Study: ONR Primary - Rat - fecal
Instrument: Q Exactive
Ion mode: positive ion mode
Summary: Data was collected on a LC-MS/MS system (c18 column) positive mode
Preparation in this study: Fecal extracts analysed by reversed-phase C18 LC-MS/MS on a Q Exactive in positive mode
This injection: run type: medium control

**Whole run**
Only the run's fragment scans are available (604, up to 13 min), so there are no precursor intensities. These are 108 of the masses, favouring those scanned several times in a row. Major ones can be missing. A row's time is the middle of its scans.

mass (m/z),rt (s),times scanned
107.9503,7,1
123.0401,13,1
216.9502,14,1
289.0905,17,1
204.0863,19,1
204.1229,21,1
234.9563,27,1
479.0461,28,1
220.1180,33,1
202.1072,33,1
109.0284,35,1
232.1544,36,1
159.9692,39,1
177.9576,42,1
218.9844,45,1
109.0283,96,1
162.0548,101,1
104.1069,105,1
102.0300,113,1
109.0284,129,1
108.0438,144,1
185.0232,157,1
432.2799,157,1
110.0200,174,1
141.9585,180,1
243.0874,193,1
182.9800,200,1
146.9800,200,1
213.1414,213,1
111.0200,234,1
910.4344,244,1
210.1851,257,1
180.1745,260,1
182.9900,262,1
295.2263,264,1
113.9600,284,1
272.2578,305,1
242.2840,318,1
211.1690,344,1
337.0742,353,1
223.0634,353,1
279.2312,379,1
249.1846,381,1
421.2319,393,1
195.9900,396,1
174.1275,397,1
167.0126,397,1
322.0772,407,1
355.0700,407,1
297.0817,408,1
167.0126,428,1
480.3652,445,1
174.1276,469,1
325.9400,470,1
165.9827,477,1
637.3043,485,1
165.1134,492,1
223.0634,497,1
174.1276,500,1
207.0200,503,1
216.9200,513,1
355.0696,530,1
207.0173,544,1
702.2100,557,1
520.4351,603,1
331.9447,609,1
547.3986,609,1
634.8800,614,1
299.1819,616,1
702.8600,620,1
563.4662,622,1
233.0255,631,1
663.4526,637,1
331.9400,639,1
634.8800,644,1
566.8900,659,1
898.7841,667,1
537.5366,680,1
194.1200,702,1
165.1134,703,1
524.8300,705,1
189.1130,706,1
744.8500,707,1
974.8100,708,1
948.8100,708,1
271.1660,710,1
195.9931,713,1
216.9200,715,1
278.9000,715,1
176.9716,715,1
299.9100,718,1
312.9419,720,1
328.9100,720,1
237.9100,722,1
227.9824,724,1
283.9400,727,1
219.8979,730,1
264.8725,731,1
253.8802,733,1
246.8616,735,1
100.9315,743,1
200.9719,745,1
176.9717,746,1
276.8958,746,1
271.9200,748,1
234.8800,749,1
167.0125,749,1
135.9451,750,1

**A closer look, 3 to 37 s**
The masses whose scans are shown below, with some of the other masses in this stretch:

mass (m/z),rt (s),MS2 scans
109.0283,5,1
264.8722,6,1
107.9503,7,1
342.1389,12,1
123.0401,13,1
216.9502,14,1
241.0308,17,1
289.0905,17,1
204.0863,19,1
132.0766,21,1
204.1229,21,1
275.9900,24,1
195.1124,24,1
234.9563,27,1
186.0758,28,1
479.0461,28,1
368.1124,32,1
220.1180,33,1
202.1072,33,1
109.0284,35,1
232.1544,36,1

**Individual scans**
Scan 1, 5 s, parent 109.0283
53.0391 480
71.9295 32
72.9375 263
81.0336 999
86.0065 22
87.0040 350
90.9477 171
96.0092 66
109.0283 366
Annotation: Assigned product ions: 81.0336 C5H5O+, 53.0391 C4H5+. Composition C6H5O2+; not identified further.
Possible structures (probability):
- 5-Hydroxymethyl-2-furancarboxaldehyde, O=Cc1ccc(CO)o1 as [M+H-H2O]+ 0.09
- pyrylium-3-carbaldehyde, O=Cc1ccc[o+]c1 as [M]+ 0.04
- 1,4-benzoquinone, O=C1C=CC(=O)C=C1 as [M+H]+ 0.04
- 4-oxohexa-2,5-dienoic acid, C=CC(=O)C=CC(=O)O as [M+H-H2O]+ 0.04
- not listed 0.79

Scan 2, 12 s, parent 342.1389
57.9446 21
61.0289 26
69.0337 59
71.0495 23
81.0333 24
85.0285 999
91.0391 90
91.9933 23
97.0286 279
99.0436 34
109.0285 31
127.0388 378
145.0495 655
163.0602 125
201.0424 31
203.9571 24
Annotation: C12H24NO10+; most likely C12H20O10 as [M+NH4]+. No structure assigned.
Possible structures for C12H20O10 [M+NH4]+ (probability):
- bis-fructose 2',1:2,1'-dianhydride, OCC1OC2(COC3(CO2)OC(CO)C(O)C3O)C(O)C1O 0.11
- OCC1OC(O)C(O)C(O)C1OC1OC2COC(C2O)C1O 0.10
- OCC1OC2OCC3(OCC(O)C(O)C3O)OC2C(O)C1O 0.10
- OCC1OC2OC3C(OC(CO)C(O)C3O)OC2C(O)C1O 0.10
- OCC1OC2OCC3(OC(CO)C(O)C3O)OC2C(O)C1O 0.09
- not listed 0.50

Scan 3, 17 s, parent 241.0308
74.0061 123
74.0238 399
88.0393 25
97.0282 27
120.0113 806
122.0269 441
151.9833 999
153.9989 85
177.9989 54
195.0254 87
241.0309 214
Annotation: Assigned product ions: 151.9833 C3H6NO2S2+, 122.0269 C3H8NO2S+, 120.0113 C3H6NO2S+. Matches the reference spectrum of Cystine. Formula C6H12N2O4S2, ion [M+H]+, structure NC(CSSCC(N)C(=O)O)C(=O)O. Compound class: Organic acids and derivatives > Carboxylic acids and derivatives.

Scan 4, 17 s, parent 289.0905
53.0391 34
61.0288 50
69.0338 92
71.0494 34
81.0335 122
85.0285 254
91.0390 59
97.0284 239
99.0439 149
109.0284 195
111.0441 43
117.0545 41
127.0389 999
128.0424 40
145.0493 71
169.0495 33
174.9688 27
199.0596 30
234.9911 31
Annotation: Assigned ions: 127.0389 C6H7O3+, 85.0285 C4H5O2+. Composition C12H17O8+; not identified further.

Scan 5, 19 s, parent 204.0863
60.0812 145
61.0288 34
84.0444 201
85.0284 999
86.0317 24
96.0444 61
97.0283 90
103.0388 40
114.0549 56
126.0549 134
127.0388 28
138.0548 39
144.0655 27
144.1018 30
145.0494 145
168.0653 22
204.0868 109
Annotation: Peaks explained: 85.0284 C4H5O2+, 84.0444 C4H6NO+. Composition C8H14NO5+; not identified further. Class: Organooxygen compounds.

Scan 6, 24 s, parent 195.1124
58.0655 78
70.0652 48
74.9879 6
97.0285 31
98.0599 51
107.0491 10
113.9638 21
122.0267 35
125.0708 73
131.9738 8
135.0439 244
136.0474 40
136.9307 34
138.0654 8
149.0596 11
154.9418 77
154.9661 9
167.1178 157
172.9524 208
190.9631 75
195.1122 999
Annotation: Fragment formulas: 167.1178 C9H15N2O+, 135.0439 C8H7O2+, 125.0708 C6H9N2O+, 98.0599 C5H8NO+, 70.0652 C4H8N+, 58.0655 C3H8N+. Composition C10H15N2O2+; not identified further. Class: Carboxylic acids and derivatives.
Possible structures for C10H14N2O2 [M+H]+ (probability):
- O=C1C2CCCN2C(=O)C2CCCN12 0.52
- C=CCC1NC(=O)C2CCCN2C1=O 0.15
- O=C1NC(C2CC2)C(=O)N2CCCC12 0.03
- not listed 0.30

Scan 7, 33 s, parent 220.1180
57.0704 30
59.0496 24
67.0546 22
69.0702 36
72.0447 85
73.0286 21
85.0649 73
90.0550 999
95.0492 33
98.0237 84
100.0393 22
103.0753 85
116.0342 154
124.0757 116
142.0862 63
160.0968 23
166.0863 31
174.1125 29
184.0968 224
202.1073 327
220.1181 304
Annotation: pantothenic acid, C9H17NO5, [M+H]+, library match (level 2). SMILES CC(C)(CO)C(O)C(=O)NCCC(=O)O. (Organooxygen compounds)

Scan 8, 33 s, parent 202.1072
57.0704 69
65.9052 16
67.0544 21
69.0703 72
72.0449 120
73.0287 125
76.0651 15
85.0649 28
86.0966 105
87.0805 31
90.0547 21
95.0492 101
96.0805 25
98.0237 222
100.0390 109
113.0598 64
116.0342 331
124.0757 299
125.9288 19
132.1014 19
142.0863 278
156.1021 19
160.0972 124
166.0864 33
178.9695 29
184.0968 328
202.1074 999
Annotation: Elutes with scan 7, and the two masses fit one molecule, C9H17NO5, as [M+H]+ there and [M+H-H2O]+ here. That would make the ion C9H16NO4+.

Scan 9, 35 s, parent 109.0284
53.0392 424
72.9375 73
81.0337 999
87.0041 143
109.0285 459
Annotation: Composition C6H5O2+; not identified further.
Possible structures (probability):
- 1,4-benzoquinone, O=C1C=CC(=O)C=C1 as [M+H]+ 0.27
- 5-Hydroxymethyl-2-furancarboxaldehyde, O=Cc1ccc(CO)o1 as [M+H-H2O]+ 0.10
- 1,2-Benzoquinone, O=C1C=CC=CC1=O as [M+H]+ 0.06
- not listed 0.57

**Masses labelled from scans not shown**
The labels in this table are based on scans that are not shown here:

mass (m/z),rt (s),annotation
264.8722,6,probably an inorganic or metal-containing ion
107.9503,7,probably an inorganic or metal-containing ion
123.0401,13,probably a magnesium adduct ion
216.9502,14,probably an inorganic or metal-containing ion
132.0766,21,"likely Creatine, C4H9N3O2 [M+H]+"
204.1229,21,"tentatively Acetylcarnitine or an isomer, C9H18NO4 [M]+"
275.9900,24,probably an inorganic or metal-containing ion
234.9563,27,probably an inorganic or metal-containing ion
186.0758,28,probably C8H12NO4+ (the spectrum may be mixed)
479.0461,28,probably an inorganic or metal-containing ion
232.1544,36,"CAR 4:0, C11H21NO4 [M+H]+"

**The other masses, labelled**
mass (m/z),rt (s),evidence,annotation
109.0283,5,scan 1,C6H5O2+
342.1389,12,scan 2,probably C12H20O10 [M+NH4]+
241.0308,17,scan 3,"putatively Cystine, C6H12N2O4S2 [M+H]+"
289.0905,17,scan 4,C12H17O8+
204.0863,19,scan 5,C8H14NO5+
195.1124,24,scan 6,C10H15N2O2+
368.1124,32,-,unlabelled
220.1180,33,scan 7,"putatively pantothenic acid, C9H17NO5 [M+H]+"
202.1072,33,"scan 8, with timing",probably [M+H-H2O]+ of the molecule that gives 220.1180 (putatively pantothenic acid)
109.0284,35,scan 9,C6H5O2+

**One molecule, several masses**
- At 33 s, 2 masses probably come from one molecule, putatively pantothenic acid (C9H17NO5): 220.1180 [M+H]+ and 202.1072 [M+H-H2O]+.